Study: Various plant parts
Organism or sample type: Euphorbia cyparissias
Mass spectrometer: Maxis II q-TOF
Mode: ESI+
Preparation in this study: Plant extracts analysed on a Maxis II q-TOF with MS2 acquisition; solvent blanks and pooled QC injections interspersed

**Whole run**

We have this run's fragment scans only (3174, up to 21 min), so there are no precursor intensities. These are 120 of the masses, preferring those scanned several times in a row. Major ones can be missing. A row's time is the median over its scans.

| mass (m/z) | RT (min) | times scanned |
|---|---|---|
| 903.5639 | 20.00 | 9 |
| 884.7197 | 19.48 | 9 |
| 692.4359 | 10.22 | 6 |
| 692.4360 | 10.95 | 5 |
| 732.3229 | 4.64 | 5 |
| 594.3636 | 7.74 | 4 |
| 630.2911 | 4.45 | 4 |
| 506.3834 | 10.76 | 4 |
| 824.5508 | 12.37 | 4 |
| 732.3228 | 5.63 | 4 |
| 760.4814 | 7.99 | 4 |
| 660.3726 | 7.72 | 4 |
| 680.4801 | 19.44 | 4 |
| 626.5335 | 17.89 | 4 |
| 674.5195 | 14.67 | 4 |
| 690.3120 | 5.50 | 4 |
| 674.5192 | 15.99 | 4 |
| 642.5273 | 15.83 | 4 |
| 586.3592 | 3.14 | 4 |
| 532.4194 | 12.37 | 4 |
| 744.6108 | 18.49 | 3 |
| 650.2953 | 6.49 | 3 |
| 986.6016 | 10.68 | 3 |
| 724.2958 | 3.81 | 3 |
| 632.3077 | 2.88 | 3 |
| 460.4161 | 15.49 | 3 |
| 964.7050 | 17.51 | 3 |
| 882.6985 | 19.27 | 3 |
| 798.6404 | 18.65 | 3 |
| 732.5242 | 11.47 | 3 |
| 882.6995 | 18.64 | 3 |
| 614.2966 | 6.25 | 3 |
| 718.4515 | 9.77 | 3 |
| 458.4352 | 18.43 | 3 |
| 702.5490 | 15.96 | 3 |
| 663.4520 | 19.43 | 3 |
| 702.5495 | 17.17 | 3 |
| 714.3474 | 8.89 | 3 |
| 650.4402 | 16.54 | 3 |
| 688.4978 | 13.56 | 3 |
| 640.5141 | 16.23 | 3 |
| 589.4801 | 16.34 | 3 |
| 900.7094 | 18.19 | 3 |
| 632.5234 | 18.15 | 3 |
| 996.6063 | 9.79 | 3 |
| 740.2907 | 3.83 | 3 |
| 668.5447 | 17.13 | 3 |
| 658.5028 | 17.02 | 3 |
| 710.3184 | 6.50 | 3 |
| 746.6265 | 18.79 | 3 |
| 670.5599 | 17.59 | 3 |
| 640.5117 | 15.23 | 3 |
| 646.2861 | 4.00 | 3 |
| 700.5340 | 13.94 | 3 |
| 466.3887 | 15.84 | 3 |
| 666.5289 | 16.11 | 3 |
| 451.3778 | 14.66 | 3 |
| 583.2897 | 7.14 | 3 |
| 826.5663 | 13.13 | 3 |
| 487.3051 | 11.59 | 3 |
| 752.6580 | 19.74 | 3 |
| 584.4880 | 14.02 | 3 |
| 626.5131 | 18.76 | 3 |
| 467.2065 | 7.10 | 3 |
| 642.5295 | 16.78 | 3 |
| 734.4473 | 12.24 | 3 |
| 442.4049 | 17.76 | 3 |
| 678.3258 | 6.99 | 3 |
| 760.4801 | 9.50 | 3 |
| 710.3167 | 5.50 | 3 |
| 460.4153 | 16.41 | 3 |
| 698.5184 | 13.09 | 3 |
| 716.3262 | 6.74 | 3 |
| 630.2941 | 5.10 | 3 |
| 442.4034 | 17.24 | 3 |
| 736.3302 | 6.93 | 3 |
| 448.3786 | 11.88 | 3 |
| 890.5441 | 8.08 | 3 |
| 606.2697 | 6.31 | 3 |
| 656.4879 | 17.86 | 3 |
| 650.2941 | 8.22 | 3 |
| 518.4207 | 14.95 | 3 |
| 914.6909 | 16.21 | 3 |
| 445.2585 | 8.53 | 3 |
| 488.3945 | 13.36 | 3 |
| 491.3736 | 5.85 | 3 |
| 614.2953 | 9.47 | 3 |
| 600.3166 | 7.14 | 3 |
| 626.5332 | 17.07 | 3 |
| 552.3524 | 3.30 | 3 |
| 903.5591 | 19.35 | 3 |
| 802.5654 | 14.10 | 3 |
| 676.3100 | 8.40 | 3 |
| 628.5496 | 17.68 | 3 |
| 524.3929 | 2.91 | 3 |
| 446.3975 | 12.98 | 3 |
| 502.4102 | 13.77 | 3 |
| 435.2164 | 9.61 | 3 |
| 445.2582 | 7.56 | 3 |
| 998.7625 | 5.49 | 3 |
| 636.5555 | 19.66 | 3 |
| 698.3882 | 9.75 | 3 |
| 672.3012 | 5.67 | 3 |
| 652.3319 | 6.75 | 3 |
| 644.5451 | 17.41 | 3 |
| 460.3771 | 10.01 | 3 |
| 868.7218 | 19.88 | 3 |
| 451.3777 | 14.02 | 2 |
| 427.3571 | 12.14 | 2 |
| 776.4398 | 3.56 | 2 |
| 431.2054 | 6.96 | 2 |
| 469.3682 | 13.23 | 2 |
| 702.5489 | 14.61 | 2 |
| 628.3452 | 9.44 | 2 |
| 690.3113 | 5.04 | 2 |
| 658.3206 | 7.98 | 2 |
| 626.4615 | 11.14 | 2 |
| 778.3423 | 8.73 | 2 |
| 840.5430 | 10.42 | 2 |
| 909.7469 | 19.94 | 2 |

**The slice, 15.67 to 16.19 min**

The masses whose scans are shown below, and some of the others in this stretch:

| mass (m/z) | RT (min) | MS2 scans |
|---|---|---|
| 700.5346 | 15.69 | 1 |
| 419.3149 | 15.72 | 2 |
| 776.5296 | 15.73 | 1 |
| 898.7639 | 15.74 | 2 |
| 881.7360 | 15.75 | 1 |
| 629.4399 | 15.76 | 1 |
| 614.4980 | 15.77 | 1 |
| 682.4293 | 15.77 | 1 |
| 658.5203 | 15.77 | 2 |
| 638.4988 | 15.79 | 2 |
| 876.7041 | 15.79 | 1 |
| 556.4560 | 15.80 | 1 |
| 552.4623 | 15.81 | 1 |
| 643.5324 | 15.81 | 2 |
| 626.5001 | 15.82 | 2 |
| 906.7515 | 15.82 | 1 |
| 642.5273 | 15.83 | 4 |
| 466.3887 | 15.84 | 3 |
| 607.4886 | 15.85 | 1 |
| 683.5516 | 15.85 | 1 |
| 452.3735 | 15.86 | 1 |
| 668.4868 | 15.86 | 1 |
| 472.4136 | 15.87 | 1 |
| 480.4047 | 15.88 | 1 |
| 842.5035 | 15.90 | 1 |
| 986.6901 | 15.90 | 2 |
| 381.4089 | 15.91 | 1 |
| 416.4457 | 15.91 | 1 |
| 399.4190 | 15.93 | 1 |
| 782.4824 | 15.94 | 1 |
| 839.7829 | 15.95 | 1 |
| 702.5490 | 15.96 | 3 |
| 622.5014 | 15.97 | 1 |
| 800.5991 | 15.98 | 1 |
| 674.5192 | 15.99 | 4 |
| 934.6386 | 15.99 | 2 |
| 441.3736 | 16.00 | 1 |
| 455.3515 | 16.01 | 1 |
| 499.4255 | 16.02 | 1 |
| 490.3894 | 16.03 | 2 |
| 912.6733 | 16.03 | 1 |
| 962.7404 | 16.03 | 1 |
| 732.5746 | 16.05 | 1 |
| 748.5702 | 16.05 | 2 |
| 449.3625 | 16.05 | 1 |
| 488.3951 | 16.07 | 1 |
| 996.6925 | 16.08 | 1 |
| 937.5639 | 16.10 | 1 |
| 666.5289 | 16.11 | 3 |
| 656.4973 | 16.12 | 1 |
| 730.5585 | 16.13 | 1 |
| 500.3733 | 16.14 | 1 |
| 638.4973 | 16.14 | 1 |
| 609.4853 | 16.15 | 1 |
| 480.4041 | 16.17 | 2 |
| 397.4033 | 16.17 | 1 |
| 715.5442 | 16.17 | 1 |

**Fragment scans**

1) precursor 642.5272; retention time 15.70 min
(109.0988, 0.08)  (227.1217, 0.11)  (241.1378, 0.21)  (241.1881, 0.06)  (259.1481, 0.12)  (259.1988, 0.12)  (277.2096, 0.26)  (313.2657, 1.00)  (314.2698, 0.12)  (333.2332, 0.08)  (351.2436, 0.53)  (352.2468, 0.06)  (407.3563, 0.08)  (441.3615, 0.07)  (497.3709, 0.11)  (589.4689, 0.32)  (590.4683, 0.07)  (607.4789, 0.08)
Tentative composition C37H72NO7+. This scan alone may not settle the call. Much of the strong signal is not assigned to this ion.

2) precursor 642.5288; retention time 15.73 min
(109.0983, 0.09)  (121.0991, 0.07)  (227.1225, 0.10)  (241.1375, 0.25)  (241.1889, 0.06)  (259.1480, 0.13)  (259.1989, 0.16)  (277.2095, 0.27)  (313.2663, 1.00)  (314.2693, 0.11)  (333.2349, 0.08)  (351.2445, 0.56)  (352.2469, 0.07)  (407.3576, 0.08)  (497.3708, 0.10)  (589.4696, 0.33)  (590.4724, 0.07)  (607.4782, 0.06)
Tentative composition C37H72NO7+. This scan alone may not settle the call. Much of the strong signal is not assigned to this ion.

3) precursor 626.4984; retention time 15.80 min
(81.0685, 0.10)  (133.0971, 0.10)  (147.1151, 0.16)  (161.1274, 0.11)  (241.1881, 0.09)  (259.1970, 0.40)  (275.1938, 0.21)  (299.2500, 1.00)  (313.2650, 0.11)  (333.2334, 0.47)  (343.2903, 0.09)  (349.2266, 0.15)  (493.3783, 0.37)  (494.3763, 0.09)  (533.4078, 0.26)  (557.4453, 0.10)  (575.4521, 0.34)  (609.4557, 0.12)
Tentative composition C36H68NO7+. This scan alone may not settle the call. Much of the strong signal is not assigned to this ion.

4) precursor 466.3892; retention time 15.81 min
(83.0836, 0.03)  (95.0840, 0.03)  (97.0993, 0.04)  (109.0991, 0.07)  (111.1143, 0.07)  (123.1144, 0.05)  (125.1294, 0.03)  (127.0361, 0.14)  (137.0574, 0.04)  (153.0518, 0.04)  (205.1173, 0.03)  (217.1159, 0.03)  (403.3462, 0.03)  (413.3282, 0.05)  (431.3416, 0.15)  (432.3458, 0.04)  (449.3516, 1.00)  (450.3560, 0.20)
Ion formula C28H52NO4+; adduct and structure open. This scan alone may not settle the call.

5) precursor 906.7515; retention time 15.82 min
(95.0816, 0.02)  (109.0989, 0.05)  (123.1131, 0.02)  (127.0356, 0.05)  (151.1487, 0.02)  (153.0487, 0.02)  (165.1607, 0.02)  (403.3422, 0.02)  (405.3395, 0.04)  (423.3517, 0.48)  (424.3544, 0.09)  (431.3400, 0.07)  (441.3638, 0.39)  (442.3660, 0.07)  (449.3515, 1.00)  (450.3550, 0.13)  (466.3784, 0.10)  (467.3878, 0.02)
Tentative composition C58H100NO6+. Estimated probability 0.54.

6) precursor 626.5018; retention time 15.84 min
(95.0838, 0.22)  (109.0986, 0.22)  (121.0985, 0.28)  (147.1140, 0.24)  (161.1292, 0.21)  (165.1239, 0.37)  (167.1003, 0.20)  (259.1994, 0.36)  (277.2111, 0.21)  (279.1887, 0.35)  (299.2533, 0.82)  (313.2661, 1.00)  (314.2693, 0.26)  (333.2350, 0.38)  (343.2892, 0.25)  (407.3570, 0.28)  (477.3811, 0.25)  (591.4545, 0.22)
Tentative composition C36H68NO7+. This scan alone may not settle the call. Much of the strong signal is not assigned to this ion.

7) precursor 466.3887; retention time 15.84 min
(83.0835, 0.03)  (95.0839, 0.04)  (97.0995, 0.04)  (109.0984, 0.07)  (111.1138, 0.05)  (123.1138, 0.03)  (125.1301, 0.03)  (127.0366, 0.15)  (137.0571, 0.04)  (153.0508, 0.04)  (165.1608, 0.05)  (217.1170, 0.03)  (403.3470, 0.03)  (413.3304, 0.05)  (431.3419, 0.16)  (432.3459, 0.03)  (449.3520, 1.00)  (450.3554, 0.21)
Ion formula C28H52NO4+; adduct and structure open. This scan alone may not settle the call.

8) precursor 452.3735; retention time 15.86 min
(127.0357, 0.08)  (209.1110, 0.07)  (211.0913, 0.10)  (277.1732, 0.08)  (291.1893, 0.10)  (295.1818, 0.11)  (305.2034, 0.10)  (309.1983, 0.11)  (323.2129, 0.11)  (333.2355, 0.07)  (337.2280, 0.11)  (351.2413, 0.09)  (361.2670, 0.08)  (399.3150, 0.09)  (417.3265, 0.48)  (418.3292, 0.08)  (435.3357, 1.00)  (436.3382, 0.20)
Candidate ion formulas, none certain: C27H50NO4+, score 0.33.

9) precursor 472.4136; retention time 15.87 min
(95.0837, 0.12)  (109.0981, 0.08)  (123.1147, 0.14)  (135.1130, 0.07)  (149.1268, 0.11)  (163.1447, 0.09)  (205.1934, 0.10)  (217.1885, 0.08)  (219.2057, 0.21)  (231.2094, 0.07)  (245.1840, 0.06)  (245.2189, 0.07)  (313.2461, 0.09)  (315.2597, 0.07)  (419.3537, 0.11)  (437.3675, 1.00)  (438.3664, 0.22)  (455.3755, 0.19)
Tentative composition C31H54NO2+.

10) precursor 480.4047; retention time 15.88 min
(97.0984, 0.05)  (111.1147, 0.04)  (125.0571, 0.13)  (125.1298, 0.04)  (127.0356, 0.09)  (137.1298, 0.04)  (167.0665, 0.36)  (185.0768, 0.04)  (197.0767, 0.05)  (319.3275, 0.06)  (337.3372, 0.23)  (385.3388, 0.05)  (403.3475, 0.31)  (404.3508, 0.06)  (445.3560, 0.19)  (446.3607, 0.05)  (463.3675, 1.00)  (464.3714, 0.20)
Ion formula C29H54NO4+; adduct and structure open. This scan alone may not settle the call.

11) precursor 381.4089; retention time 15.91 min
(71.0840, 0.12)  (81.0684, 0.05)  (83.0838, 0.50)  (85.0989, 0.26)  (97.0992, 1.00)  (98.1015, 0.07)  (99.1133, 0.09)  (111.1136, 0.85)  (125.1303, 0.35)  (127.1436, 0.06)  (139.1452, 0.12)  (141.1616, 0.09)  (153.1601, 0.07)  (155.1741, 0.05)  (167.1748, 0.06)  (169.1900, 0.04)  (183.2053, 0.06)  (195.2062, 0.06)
Tentative composition C26H53O+. Another ion of the same compound would help confirm this. Estimated probability 0.83.
Peak assignments:
  141.1616 C10H21+
  97.0992 C7H13+
  83.0838 C6H11+
  81.0684 C6H9+
  71.0840 C5H11+

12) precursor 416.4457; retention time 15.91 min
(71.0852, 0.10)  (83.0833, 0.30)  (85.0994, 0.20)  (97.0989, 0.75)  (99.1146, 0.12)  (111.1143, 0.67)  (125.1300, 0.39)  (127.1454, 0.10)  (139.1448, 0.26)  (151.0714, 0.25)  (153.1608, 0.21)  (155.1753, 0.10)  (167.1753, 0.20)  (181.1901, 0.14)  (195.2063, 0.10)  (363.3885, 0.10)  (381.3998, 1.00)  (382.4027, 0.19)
Ion formula C26H58NO2+; adduct and structure open. This scan alone may not settle the call. Much of the strong signal is not assigned to this ion.

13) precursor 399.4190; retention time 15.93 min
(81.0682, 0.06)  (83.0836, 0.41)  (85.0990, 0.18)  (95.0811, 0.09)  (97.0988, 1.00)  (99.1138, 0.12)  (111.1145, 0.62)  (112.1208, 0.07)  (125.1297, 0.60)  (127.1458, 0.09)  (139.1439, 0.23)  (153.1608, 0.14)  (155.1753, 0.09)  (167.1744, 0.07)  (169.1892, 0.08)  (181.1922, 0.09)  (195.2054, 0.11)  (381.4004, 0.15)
Tentative composition C26H55O2+. Another ion of the same compound would help confirm this. Much of the strong signal is not assigned to this ion.

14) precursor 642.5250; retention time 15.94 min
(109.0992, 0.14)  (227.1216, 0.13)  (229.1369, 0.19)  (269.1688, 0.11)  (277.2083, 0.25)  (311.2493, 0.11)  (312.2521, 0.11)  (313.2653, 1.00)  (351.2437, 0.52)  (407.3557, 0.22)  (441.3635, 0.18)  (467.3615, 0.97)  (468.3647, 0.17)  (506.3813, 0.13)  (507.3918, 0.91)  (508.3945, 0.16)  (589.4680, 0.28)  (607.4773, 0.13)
Tentative composition C37H72NO7+. This scan alone may not settle the call. Much of the strong signal is not assigned to this ion.

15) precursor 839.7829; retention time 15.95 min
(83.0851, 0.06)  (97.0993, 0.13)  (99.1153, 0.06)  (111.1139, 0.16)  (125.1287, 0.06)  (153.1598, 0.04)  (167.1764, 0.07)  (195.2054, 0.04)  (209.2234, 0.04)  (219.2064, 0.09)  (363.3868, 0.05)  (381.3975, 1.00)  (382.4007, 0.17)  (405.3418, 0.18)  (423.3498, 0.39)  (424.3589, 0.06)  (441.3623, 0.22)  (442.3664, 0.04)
Small ions: 99.1153 C7H15+, 97.0993 C7H13+, 83.0851 C6H11+.

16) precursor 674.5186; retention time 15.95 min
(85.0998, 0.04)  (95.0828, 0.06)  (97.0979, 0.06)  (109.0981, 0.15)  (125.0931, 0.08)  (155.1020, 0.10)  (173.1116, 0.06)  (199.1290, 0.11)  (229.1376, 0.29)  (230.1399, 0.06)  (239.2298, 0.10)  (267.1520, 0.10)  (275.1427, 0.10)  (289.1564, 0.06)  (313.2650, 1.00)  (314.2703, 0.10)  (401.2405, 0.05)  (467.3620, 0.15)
Ion formula C37H72NO9+; adduct and structure open. This scan alone may not settle the call. Much of the strong signal is not assigned to this ion.

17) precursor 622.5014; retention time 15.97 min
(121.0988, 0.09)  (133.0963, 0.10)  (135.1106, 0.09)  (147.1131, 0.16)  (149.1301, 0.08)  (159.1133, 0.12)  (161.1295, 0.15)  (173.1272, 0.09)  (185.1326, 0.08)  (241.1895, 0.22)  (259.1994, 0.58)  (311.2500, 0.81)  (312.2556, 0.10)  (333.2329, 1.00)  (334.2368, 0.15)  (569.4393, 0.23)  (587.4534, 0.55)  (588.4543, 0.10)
Tentative composition C37H68NO6+. Much of the strong signal is not assigned to this ion.

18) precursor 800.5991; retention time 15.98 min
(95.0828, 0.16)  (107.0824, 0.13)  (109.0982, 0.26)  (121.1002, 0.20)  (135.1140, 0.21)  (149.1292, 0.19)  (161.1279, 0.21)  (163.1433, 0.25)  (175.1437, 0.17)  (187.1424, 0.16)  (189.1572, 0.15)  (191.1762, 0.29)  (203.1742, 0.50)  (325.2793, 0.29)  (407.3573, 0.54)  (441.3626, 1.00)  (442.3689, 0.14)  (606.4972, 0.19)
Tentative composition C48H82NO8+. This scan alone may not settle the call. Much of the strong signal is not assigned to this ion.

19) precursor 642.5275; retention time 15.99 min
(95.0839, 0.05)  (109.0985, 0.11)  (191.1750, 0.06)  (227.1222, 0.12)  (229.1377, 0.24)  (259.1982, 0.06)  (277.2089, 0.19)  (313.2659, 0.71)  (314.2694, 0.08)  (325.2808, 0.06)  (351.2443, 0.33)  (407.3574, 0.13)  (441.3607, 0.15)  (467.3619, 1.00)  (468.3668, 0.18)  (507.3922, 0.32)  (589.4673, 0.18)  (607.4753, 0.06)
Ion formula C37H72NO7+; adduct and structure open. This scan alone may not settle the call. Much of the strong signal is not assigned to this ion.

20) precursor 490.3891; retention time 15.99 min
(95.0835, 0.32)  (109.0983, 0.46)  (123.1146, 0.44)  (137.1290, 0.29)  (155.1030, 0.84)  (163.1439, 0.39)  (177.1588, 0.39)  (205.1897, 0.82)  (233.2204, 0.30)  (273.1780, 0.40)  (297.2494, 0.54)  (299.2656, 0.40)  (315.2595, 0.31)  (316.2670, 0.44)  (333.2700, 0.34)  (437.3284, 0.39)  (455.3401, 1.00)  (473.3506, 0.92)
Tentative composition C30H52NO4+. Much of the strong signal is not assigned to this ion.

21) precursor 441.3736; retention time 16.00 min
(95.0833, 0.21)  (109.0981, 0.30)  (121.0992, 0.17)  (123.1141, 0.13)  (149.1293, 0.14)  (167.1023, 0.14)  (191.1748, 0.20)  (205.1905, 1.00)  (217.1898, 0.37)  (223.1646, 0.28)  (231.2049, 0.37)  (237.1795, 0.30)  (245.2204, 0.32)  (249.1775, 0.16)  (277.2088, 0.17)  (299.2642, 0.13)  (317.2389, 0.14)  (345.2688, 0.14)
Tentative composition C30H49O2+. This scan alone may not settle the call.

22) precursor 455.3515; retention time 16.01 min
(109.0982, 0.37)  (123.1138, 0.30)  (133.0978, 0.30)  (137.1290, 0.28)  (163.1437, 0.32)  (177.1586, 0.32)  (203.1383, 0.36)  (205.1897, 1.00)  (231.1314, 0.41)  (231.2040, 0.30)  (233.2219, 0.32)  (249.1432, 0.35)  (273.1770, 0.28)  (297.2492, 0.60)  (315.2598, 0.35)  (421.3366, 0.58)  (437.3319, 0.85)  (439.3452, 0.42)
Ion formula C30H47O3+; adduct and structure open. This scan alone may not settle the call. Much of the strong signal is not assigned to this ion.

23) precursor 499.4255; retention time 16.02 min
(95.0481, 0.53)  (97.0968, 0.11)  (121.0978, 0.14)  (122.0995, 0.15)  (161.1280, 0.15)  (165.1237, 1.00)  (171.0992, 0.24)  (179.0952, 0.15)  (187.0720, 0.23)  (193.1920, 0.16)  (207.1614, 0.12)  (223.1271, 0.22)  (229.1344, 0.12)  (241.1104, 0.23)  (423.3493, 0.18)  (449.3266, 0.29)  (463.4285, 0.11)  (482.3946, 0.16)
Tentative composition C32H55N2O2+. This scan alone may not settle the call.

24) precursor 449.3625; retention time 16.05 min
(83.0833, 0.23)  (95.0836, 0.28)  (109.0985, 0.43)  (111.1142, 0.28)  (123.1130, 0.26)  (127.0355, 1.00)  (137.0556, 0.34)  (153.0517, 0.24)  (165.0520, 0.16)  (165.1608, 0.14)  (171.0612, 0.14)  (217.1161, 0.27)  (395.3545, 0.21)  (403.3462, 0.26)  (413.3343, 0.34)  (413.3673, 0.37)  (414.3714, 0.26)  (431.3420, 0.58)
Tentative composition C28H49O4+. This scan alone may not settle the call. Much of the strong signal is not assigned to this ion.

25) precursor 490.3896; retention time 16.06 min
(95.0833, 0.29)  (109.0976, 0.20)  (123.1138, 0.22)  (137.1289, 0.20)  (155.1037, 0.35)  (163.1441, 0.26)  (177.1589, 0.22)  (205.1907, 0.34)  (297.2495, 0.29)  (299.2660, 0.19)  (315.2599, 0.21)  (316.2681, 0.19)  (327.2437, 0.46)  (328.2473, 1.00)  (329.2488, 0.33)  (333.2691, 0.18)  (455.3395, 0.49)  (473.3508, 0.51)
Tentative composition C30H52NO4+. Much of the strong signal is not assigned to this ion.

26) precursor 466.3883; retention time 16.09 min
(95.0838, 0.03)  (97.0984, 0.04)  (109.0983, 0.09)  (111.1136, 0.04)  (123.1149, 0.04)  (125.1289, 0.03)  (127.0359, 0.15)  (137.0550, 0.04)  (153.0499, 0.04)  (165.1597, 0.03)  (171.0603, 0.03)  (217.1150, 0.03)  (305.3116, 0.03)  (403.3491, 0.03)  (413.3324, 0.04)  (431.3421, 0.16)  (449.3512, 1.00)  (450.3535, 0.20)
Ion formula C28H52NO4+; adduct and structure open. This scan alone may not settle the call.

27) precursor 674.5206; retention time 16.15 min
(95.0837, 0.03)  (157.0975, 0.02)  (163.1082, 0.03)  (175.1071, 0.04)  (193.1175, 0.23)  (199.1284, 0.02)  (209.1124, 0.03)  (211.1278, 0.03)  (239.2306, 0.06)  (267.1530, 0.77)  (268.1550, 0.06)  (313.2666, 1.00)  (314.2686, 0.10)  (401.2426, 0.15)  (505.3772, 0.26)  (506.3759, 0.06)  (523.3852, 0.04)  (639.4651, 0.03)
Tentative composition C37H72NO9+. This scan alone may not settle the call. Much of the strong signal is not assigned to this ion.

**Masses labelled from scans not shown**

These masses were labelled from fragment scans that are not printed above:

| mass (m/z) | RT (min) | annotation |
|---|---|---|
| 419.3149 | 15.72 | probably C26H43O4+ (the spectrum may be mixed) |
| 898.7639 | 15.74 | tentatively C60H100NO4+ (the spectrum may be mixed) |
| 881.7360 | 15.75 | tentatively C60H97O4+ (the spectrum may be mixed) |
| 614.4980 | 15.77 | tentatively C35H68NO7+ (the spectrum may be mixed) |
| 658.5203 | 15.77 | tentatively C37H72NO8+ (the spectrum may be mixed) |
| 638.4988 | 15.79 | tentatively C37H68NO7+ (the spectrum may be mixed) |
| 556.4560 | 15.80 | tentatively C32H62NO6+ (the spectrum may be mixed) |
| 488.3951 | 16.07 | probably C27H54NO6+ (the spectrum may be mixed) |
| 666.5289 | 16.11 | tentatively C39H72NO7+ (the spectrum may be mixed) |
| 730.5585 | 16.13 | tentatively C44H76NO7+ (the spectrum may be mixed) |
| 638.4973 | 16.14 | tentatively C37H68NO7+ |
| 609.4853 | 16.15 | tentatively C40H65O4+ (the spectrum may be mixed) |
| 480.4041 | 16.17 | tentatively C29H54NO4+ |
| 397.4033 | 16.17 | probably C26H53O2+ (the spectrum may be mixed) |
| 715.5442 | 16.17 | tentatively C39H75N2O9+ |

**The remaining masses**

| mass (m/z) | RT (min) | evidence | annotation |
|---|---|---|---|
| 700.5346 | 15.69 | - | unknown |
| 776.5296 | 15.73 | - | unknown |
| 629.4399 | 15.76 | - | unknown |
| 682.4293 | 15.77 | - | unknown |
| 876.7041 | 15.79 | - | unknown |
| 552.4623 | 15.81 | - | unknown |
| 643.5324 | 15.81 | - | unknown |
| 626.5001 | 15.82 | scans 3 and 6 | tentatively C36H68NO7+ (the spectrum may be mixed) |
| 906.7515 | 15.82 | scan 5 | tentatively C58H100NO6+ |
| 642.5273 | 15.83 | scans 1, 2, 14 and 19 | tentatively C37H72NO7+ (the spectrum may be mixed) |
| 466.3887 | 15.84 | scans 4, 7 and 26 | probably C28H52NO4+ |
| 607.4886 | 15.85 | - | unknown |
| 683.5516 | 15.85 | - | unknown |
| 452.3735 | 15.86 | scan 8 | unknown |
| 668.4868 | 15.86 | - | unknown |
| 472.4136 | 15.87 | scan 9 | tentatively C31H54NO2+ |
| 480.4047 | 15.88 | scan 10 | probably C29H54NO4+ |
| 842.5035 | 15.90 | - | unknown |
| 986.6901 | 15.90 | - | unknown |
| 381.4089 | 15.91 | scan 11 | tentatively C26H53O+ |
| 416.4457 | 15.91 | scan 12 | probably C26H58NO2+ (the spectrum may be mixed) |
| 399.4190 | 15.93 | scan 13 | tentatively C26H55O2+ (the spectrum may be mixed) |
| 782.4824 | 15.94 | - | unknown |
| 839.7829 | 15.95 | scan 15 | unknown |
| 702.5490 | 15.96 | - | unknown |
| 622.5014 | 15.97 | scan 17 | tentatively C37H68NO6+ (the spectrum may be mixed) |
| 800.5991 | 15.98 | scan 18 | tentatively C48H82NO8+ (the spectrum may be mixed) |
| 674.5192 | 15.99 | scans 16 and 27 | probably C37H72NO9+ (the spectrum may be mixed) |
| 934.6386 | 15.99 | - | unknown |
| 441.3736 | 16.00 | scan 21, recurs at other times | tentatively C30H49O2+ (perhaps background, or a peak's tail) |
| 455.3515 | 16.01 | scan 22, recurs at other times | probably C30H47O3+ (the spectrum may be mixed) (perhaps background, or a peak's tail) |
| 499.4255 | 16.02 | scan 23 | tentatively C32H55N2O2+ |
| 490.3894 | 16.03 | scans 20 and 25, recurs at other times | tentatively C30H52NO4+ (the spectrum may be mixed) (perhaps background, or a peak's tail) |
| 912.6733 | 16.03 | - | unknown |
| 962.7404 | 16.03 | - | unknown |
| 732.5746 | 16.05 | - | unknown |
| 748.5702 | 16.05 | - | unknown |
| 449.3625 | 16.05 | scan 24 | tentatively C28H49O4+ (the spectrum may be mixed) |
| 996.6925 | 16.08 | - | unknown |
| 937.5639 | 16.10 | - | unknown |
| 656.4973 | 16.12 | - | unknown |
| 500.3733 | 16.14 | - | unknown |